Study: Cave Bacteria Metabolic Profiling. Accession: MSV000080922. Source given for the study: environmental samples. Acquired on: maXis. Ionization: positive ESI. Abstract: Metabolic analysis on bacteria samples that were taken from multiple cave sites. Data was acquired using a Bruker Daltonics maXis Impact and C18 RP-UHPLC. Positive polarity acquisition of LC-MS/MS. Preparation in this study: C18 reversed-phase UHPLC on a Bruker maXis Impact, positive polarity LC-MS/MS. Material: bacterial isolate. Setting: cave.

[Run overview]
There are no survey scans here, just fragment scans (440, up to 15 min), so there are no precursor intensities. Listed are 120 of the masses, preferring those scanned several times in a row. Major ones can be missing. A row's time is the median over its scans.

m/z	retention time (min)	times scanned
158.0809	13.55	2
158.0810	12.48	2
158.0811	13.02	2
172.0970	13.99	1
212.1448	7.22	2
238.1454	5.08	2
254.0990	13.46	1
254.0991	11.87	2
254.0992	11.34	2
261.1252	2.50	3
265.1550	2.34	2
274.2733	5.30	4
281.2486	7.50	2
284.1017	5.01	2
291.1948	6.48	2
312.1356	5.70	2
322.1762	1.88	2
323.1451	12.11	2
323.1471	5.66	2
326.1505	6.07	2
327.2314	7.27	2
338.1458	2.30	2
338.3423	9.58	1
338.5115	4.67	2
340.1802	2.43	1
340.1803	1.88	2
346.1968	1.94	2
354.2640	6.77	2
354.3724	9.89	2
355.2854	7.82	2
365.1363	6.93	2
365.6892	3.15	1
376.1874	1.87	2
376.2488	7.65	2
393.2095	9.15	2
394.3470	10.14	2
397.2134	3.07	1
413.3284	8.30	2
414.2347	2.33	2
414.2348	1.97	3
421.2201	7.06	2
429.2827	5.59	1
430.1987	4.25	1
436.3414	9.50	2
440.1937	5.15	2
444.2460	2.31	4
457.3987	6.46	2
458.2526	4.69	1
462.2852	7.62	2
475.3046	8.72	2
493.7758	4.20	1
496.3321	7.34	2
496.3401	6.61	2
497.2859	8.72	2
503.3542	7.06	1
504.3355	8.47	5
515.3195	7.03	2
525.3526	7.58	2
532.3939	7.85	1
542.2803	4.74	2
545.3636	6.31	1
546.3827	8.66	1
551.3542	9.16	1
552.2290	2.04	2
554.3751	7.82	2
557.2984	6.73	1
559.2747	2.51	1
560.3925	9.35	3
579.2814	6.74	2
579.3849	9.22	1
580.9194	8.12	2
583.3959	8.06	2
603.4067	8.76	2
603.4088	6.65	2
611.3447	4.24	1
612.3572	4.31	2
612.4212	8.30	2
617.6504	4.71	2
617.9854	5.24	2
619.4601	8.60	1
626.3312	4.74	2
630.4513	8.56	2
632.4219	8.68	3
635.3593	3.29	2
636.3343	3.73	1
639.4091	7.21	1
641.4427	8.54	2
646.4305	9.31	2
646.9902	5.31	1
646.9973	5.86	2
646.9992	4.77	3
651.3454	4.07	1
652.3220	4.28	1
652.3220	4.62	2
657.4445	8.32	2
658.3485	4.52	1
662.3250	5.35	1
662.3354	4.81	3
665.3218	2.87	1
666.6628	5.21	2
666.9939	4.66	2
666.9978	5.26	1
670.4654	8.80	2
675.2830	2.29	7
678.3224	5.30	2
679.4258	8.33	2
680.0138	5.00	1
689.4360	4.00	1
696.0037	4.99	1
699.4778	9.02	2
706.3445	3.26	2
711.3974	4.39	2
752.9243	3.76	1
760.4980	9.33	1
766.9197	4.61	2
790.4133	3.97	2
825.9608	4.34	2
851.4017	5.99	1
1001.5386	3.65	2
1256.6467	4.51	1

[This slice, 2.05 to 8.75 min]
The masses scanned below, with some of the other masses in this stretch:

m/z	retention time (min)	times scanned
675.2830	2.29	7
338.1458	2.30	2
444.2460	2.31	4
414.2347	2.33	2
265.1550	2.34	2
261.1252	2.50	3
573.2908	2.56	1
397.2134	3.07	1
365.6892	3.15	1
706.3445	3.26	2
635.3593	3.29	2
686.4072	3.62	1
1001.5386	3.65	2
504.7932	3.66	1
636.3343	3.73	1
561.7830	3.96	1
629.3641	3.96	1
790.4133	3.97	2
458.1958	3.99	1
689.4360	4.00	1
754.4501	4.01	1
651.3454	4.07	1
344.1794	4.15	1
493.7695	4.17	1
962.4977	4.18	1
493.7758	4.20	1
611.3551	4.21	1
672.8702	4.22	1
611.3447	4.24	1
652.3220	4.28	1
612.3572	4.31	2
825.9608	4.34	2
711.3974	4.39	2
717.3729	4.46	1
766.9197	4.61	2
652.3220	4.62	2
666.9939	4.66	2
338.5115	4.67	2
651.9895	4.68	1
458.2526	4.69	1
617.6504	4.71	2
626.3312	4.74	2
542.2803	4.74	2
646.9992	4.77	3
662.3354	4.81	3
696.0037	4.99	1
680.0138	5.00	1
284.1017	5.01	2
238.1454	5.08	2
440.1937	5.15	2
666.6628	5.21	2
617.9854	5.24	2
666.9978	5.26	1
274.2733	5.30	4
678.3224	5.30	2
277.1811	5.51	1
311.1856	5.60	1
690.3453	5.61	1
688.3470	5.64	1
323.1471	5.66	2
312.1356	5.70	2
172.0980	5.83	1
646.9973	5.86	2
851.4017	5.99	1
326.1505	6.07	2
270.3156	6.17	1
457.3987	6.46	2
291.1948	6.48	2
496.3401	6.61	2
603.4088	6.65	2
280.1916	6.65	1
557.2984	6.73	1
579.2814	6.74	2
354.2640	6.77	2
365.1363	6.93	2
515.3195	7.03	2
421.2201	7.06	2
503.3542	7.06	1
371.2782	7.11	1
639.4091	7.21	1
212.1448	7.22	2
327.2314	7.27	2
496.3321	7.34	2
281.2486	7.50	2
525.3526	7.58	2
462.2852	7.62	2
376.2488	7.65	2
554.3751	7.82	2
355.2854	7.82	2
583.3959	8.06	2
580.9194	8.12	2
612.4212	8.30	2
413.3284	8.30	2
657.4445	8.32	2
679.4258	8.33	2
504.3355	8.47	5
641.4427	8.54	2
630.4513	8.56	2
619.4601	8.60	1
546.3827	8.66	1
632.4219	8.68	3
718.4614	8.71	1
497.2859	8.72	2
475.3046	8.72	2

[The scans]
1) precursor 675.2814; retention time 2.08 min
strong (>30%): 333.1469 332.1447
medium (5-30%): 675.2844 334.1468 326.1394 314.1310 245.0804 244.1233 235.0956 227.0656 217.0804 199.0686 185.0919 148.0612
C27H43N6O14+; most likely C27H42N6O14 as [M+H]+. No structure assigned. Estimated probability 0.90. Likely class: Polypeptides. A better scan would help confirm this.
Fragment ions:
185.0919 = C8H13N2O3+
244.1233 = C5H18N5O6+
675.2844 = precursor

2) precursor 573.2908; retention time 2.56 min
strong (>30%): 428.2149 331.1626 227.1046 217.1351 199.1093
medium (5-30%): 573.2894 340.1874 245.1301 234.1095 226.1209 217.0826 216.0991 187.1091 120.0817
C24H41N6O10+; most likely C24H40N6O10 as [M+H]+. No structure assigned. Estimated probability 0.90.
Fragment ions:
120.0817 = C8H10N+
187.1091 = C8H15N2O3+
199.1093 = C9H15N2O3+
216.0991 = C8H14N3O4+
217.1351 = C13H17N2O+
234.1095 = C8H16N3O5+
573.2894 = precursor

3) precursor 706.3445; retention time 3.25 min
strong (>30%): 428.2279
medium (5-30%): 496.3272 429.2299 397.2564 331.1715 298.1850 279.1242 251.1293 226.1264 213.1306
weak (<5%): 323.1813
Formula candidates: C33H56NO13S+ 0.15.

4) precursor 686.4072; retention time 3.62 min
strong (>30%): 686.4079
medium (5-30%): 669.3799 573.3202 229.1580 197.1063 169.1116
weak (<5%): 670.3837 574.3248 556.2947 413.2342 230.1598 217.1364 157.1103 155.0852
Mass differences fit NH3 to 669.3799.

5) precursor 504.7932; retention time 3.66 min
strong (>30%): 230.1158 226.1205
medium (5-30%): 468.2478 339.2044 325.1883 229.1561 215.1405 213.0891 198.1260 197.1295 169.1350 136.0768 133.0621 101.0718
Fragments with one fitting formula: 101.0718 C4H9N2O+.

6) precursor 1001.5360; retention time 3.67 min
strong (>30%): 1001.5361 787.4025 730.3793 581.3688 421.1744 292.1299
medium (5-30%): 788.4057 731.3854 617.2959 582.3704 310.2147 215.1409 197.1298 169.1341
C47H73N10O14+; most likely C47H72N10O14 as [M+H]+. No structure assigned. Estimated probability 0.84. Likely class: Carboxylic acids and derivatives.
Fragment ions:
169.1341 = C9H17N2O+
197.1298 = C10H17N2O2+
1001.5361 = precursor
Candidates for C47H72N10O14 [M+H]+, with the chance of each:
43% CC(C)CC(NC(=O)C(NC(=O)C1CCCN1C(=O)C(CCC(=O)O)NC(=O)C(CCC(N)=O)NC(=O)C(N)Cc1ccc(O)cc1)C(C)C)C(=O)NCC(=O)N1CCCC1C(=O)NC(C(=O)O)C(C)C
57% something else

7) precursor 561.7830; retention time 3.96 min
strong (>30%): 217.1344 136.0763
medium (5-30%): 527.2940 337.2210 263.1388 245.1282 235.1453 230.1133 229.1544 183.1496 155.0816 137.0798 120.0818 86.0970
Fragments with one fitting formula: 86.0970 C5H12N+.

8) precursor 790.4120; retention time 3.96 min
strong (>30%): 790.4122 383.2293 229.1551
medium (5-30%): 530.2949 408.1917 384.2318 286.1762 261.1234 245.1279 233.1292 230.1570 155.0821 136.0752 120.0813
Likely CCC(C)C(NC(=O)C1CCCN1C(=O)CNC(=O)C1CCCN1C(=O)C(Cc1ccccc1)NC(=O)C1CCCN1C(=O)C(N)Cc1ccc(O)cc1)C(=O)O or a close isomer (C41H55N7O9, [M+H]+). Estimated probability 0.72.
Fragment ions:
120.0813 = C8H10N+
136.0752 = C8H10NO+
155.0821 = C7H11N2O2+
229.1551 = C11H21N2O3+
233.1292 = C13H17N2O2+
245.1279 = C14H17N2O2+
261.1234 = C14H17N2O3+
790.4122 = precursor

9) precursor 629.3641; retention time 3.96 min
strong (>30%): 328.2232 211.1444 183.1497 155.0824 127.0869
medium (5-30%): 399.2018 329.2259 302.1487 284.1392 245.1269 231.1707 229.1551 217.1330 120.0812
Tentatively CCC(C)C(NC(=O)C1CCCN1C(=O)C(Cc1ccccc1)NC(=O)C1CCCN1C(=O)CN)C(=O)NC(C(=O)O)C(C)C or a related isomer (C32H48N6O7, [M+H]+). Estimated probability 0.52. Likely class: Polypeptides.
Fragment ions:
120.0812 = C8H10N+
127.0869 = C6H11N2O+
155.0824 = C7H11N2O2+
183.1497 = C10H19N2O+
211.1444 = C11H19N2O2+
217.1330 = C13H17N2O+
229.1551 = C11H21N2O3+
231.1707 = C11H23N2O3+
284.1392 = C16H18N3O2+
Candidates for C32H48N6O7 [M+H]+, with the chance of each:
42% CCC(C)C(NC(=O)C1CCCN1C(=O)C(Cc1ccccc1)NC(=O)C1CCCN1C(=O)CN)C(=O)NC(C(=O)O)C(C)C
7% CC(C)CC(NC(=O)C1CCCN1C(=O)C(Cc1ccccc1)NC(=O)C1CCCN1C(=O)CN)C(=O)NC(C(=O)O)C(C)C (in silico)
51% something else

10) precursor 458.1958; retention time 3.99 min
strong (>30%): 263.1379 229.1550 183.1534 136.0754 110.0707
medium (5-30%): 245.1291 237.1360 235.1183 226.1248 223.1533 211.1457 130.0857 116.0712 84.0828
Fragments with one fitting formula: 116.0712 C5H10NO2+.

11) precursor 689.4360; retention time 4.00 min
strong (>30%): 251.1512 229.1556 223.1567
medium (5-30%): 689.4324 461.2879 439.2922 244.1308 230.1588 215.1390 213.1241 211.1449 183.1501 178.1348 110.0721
C34H57N8O7+; most likely C34H56N8O7 as [M+H]+. No structure assigned. Estimated probability 0.96.
Fragment ions:
110.0721 = C5H8N3+
178.1348 = C10H16N3+
183.1501 = C10H19N2O+
211.1449 = C11H19N2O2+
213.1241 = C10H17N2O3+
229.1556 = C11H21N2O3+
689.4324 = precursor
Candidates for C34H56N8O7 [M+H]+, with the chance of each:
28% CC(C)CC(NC(=O)C1CCCN1C(=O)C(CC(C)C)NC(=O)C1CCCN1C(=O)C(CC(C)C)NC(=O)C(N)Cc1cnc[nH]1)C(=O)O
72% something else

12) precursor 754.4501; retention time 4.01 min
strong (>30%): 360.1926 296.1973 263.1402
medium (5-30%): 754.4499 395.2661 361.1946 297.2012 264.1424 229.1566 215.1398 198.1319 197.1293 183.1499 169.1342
C39H60N7O8+; most likely C39H59N7O8 as [M+H]+. No structure assigned. Estimated probability 0.87. Likely class: Polypeptides.
Fragment ions:
169.1342 = C9H17N2O+
183.1499 = C10H19N2O+
197.1293 = C10H17N2O2+
215.1398 = C10H19N2O3+
296.1973 = C15H26N3O3+
754.4499 = precursor
Candidates for C39H59N7O8 [M+H]+, with the chance of each:
12% CC(C)C(N)C(=O)N1CCCC1C(=O)NC(C(=O)NC(C(=O)N1CCCC1C(=O)N1CCCC1C(=O)NC(Cc1ccccc1)C(=O)O)C(C)C)C(C)C (in silico)
88% something else

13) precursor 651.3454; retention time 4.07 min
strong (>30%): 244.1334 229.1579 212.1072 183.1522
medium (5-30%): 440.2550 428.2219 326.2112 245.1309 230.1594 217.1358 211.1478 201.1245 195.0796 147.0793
Ion formula probably C32H48N6NaO7+. Another ion of the same compound would help confirm this. Estimated probability 0.71.
Fragment ions:
217.1358 = C13H17N2O+

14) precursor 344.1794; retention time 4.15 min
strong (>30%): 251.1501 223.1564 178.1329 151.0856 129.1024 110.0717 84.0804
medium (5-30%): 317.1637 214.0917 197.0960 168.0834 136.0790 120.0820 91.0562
Fragments with one fitting formula: 84.0804 C5H10N+.

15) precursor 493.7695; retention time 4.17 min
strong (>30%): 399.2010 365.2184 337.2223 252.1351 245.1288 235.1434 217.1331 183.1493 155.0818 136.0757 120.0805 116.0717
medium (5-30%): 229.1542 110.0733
Fragments with one fitting formula: 116.0717 C5H10NO2+.

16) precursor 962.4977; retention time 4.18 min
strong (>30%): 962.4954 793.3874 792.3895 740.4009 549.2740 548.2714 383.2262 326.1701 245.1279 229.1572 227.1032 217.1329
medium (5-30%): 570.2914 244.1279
C48H68N9O12+; most likely C48H67N9O12 as [M+H]+. No structure assigned. Estimated probability 0.81.
Fragment ions:
217.1329 = C13H17N2O+
962.4954 = precursor
Candidates for C48H67N9O12 [M+H]+, with the chance of each:
14% CC(NC(=O)C(N)C(C)C)C(=O)N1CCCC1C(=O)NC(Cc1ccccc1)C(=O)N1CCCC1C(=O)NC(CCC(=O)O)C(=O)NC(C(=O)NC(Cc1ccccc1)C(=O)NCC(=O)O)C(C)C (in silico)
86% something else

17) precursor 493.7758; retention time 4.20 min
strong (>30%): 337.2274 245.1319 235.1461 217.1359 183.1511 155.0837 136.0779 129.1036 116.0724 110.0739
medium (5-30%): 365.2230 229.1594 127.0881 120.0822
Fragments with one fitting formula: 116.0724 C5H10NO2+.

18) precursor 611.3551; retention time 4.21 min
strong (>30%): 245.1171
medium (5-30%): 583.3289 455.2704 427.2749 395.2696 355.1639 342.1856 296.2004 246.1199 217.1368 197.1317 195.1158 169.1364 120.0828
Mass differences fit C2H4 to 583.3289.

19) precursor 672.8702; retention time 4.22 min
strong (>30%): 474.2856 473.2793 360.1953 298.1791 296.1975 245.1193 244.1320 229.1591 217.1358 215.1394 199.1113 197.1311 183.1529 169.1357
Fragments with one fitting formula: 169.1357 C9H17N2O+.

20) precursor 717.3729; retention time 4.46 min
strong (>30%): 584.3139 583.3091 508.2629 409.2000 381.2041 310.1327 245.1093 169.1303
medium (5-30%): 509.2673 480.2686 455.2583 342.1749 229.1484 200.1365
Unassigned.

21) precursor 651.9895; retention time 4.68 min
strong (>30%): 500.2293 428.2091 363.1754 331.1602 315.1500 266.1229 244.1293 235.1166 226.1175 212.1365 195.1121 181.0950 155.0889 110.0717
Not annotated.

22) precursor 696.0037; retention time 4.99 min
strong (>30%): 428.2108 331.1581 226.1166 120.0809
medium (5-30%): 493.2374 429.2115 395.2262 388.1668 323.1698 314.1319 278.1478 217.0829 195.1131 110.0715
Unassigned.

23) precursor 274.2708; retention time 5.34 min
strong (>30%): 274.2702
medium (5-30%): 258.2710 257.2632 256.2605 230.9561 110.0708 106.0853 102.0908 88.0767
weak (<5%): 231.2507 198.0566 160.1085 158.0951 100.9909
Mass differences fit H2O to 256.2605. Fragments with one fitting formula: 106.0853 C4H12NO2+.

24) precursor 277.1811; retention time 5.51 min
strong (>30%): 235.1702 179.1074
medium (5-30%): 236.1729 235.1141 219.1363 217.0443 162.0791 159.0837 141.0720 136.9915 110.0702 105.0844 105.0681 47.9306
Mass differences fit C2H2O to 235.1702. Formula candidates: C17H25O3+ 0.54. If C17H25O3+: fragments: 235.1702 C15H23O2+, 219.1363 C14H19O2+, 179.1074 C11H15O2+, 105.0681 C8H9+.

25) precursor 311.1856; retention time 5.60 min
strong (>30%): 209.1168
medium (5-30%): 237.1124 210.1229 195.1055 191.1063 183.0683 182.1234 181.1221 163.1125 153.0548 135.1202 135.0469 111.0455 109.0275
C17H27O5+; most likely C17H26O5 as [M+H]+. No structure assigned. Estimated probability 0.85.
Fragment ions:
109.0275 = C6H5O2+
111.0455 = C6H7O2+
153.0548 = C8H9O3+
163.1125 = C11H15O+
181.1221 = C11H17O2+
191.1063 = C12H15O2+
209.1168 = C12H17O3+
237.1124 = C13H17O4+ (loss of C4H10O)

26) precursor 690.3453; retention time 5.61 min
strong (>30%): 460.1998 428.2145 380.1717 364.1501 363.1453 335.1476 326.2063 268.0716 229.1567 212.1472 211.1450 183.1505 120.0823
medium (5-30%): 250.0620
Not annotated.

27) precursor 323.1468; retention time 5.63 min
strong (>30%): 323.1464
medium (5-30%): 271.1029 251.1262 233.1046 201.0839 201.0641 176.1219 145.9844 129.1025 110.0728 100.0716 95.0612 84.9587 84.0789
Fragments with one fitting formula: 95.0612 C5H7N2+.

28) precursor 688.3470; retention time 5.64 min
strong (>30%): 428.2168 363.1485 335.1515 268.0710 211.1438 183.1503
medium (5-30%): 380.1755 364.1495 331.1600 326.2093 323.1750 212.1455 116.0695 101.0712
Fragments with one fitting formula: 116.0695 C5H10NO2+, 101.0712 C4H9N2O+.

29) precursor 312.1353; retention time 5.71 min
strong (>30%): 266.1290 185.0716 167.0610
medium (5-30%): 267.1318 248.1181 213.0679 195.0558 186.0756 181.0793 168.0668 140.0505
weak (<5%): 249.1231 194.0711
Tentatively CC(C)C(NC(=O)c1cc2c(cn1)[nH]c1ccccc12)C(=O)O (C17H17N3O3, [M+H]+). Estimated probability 0.57.
Fragment ions:
140.0505 = C10H6N+
167.0610 = C11H7N2+
185.0716 = C11H9N2O+
194.0711 = C12H8N3+
195.0558 = C12H7N2O+
213.0679 = C12H9N2O2+ (loss of C5H9NO)
248.1181 = C16H14N3+ (loss of CH2O2 + H2O)
266.1290 = C16H16N3O+ (loss of CH2O2)
Candidates for C17H17N3O3 [M+H]+, with the chance of each:
57% CC(C)C(NC(=O)c1cc2c(cn1)[nH]c1ccccc12)C(=O)O
5% CC(C)C(NC(=O)c1nccc2c1[nH]c1ccccc12)C(=O)O (in silico)
38% something else

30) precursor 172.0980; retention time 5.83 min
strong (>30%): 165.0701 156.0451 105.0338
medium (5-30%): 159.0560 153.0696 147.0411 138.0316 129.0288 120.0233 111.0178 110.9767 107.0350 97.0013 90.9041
Ion formula probably C8H14NO3+. A better scan would help confirm this. Much of the strong signal is not assigned to this ion.

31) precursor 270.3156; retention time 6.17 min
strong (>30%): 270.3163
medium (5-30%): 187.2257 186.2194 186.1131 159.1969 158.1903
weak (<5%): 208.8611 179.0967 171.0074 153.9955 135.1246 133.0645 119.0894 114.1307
Ion formula probably C18H40N+.

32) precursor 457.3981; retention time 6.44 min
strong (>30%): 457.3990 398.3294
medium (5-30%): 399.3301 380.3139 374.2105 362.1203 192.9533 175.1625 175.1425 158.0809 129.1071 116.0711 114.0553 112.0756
Fragments with one fitting formula: 116.0711 C5H10NO2+. Formula candidates: C26H53N2O4+ 0.15.

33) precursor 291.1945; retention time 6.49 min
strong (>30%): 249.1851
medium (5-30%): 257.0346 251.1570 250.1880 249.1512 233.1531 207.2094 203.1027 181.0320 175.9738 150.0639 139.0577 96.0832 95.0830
Ion formula probably C18H27O3+. Much of the strong signal is not assigned to this ion.

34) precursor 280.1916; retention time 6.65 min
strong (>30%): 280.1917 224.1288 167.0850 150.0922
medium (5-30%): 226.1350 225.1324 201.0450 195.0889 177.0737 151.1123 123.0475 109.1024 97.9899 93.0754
C16H26NO3+; most likely C16H25NO3 as [M+H]+. No structure assigned. Estimated probability 0.80.
Fragment ions:
109.1024 = C8H13+
150.0922 = C9H12NO+
151.1123 = C10H15O+
167.0850 = C13H11+
224.1288 = C12H18NO3+ (loss of C4H8)
280.1917 = precursor

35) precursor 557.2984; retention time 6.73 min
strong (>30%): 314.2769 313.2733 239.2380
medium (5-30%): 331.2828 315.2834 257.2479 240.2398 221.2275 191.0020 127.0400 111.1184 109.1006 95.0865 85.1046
Tentatively the lipid SQMG 16:0 (C25H48O11S, [M+H]+). Estimated probability 0.64.
Fragment ions:
95.0865 = C7H11+
109.1006 = C8H13+
111.1184 = C8H15+
127.0400 = C6H7O3+
221.2275 = C16H29+
239.2380 = C16H31O+
257.2479 = C16H33O2+
313.2733 = C19H37O3+
331.2828 = C19H39O4+

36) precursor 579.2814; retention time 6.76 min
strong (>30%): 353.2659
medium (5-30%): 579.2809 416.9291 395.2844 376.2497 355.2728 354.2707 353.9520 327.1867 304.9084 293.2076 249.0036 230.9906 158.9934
Comes out with scan 35, and the two masses fit one molecule, C25H48O11S, as [M+H]+ there and [M+Na]+ here. Tentatively the lipid SQMG 16:0 (C25H48O11S, [M+Na]+). Estimated probability 0.60.
Fragment ions:
158.9934 = C5H3O6+
293.2076 = C16H30NaO3+
327.1867 = C14H31O6S+
395.2844 = C20H43O5S+
579.2809 = precursor

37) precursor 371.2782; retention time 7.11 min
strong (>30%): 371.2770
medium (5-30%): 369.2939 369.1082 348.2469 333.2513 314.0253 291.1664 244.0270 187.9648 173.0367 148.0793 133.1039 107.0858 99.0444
Ion formula probably C21H39O5+. The call may need more than this one scan.

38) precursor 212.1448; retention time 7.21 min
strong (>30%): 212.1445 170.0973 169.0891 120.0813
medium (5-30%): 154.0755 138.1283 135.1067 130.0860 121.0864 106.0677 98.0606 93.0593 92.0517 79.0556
C15H18N+; most likely C15H17N as [M+H]+. No structure assigned. A better scan would help confirm this. Estimated probability 0.79.
Fragment ions:
79.0556 = C6H7+
120.0813 = C8H10N+ (loss of C7H8)
170.0973 = C12H12N+ (loss of C3H6)
212.1445 = precursor

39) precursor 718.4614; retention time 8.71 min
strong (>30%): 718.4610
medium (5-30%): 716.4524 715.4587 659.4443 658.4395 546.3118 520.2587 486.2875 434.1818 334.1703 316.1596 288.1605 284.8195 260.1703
Mass differences fit C2H4O2 to 658.4395.

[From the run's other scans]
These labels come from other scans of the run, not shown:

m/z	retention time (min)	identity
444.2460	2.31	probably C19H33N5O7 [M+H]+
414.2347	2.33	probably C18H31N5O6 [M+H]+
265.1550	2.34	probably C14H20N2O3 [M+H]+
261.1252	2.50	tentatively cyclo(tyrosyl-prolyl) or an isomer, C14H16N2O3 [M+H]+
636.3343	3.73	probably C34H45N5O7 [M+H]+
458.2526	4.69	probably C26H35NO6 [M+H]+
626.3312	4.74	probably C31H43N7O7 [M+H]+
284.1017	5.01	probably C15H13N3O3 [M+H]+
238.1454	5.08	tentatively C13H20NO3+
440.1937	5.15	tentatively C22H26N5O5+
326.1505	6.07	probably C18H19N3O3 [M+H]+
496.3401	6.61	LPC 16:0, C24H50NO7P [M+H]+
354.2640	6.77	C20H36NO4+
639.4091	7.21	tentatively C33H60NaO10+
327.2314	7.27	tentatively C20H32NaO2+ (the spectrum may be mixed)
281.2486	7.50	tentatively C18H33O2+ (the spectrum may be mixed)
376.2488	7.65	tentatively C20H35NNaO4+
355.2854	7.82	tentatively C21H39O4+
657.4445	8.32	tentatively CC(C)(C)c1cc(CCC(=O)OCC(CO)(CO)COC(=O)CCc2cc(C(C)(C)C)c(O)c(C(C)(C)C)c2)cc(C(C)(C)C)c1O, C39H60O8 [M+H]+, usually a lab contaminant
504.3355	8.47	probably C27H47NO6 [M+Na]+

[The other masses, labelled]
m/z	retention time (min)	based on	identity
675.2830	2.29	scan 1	probably C27H42N6O14 [M+H]+
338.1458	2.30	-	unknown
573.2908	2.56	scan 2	probably C24H40N6O10 [M+H]+
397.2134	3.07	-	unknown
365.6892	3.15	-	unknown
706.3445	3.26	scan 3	unknown
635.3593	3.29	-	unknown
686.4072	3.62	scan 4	unknown
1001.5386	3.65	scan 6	probably C47H72N10O14 [M+H]+
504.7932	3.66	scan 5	unknown
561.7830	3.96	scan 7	unknown
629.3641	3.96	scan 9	tentatively CCC(C)C(NC(=O)C1CCCN1C(=O)C(Cc1ccccc1)NC(=O)C1CCCN1C(=O)CN)C(=O)NC(C(=O)O)C(C)C or an isomer, C32H48N6O7 [M+H]+
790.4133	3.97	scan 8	likely CCC(C)C(NC(=O)C1CCCN1C(=O)CNC(=O)C1CCCN1C(=O)C(Cc1ccccc1)NC(=O)C1CCCN1C(=O)C(N)Cc1ccc(O)cc1)C(=O)O or an isomer, C41H55N7O9 [M+H]+
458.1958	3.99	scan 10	unknown
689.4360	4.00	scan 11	probably C34H56N8O7 [M+H]+
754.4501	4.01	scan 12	probably C39H59N7O8 [M+H]+
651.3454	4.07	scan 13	tentatively C32H48N6NaO7+
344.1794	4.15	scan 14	unknown
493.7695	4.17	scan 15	unknown
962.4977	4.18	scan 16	probably C48H67N9O12 [M+H]+
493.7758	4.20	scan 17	unknown
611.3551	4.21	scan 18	unknown
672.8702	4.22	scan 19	unknown
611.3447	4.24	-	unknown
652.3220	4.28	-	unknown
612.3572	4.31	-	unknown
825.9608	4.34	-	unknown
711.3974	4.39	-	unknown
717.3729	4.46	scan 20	unknown
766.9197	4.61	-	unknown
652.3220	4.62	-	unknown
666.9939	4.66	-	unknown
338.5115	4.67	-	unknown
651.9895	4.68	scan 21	unknown
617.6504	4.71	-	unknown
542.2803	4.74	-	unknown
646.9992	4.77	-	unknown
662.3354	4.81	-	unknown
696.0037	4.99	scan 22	unknown
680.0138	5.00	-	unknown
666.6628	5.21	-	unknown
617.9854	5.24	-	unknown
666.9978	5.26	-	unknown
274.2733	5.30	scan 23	unknown
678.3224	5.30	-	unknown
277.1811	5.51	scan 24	unknown
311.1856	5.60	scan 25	probably C17H26O5 [M+H]+
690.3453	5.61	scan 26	unknown
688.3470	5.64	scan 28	unknown
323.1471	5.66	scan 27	unknown
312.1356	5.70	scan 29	tentatively CC(C)C(NC(=O)c1cc2c(cn1)[nH]c1ccccc12)C(=O)O, C17H17N3O3 [M+H]+
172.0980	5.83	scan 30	tentatively C8H14NO3+ (the spectrum may be mixed)
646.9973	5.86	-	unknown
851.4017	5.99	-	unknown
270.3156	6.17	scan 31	tentatively C18H40N+
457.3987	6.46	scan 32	unknown
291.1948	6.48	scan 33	tentatively C18H27O3+ (the spectrum may be mixed)
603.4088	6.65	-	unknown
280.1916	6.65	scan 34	probably C16H25NO3 [M+H]+
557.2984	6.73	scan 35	tentatively SQMG 16:0, C25H48O11S [M+H]+
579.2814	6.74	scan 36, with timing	probably [M+Na]+ of the molecule that gives 557.2984 (tentatively SQMG 16:0)
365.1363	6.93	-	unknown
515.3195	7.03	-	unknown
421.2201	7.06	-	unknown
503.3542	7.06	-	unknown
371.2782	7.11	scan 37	tentatively C21H39O5+
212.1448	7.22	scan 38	probably C15H17N [M+H]+
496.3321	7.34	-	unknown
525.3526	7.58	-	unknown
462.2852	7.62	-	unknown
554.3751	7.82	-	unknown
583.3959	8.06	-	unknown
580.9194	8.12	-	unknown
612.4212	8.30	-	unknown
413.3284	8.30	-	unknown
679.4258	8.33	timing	probably [M+Na]+ of the molecule that gives 657.4445 (C39H60O8), usually a lab contaminant
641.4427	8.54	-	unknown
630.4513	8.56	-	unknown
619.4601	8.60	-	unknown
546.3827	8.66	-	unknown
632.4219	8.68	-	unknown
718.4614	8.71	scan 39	unknown
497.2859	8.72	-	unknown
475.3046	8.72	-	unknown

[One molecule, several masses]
- At 6.73 min, 2 masses probably come from one molecule, tentatively SQMG 16:0 (C25H48O11S): 557.2984 [M+H]+ and 579.2814 [M+Na]+.
- At 8.32 min, 2 masses probably come from one molecule, tentatively CC(C)(C)c1cc(CCC(=O)OCC(CO)(CO)COC(=O)CCc2cc(C(C)(C)C)c(O)c(C(C)(C)C)c2)cc(C(C)(C)C)c1O (C39H60O8), usually a lab contaminant: 657.4445 [M+H]+ and 679.4258 [M+Na]+.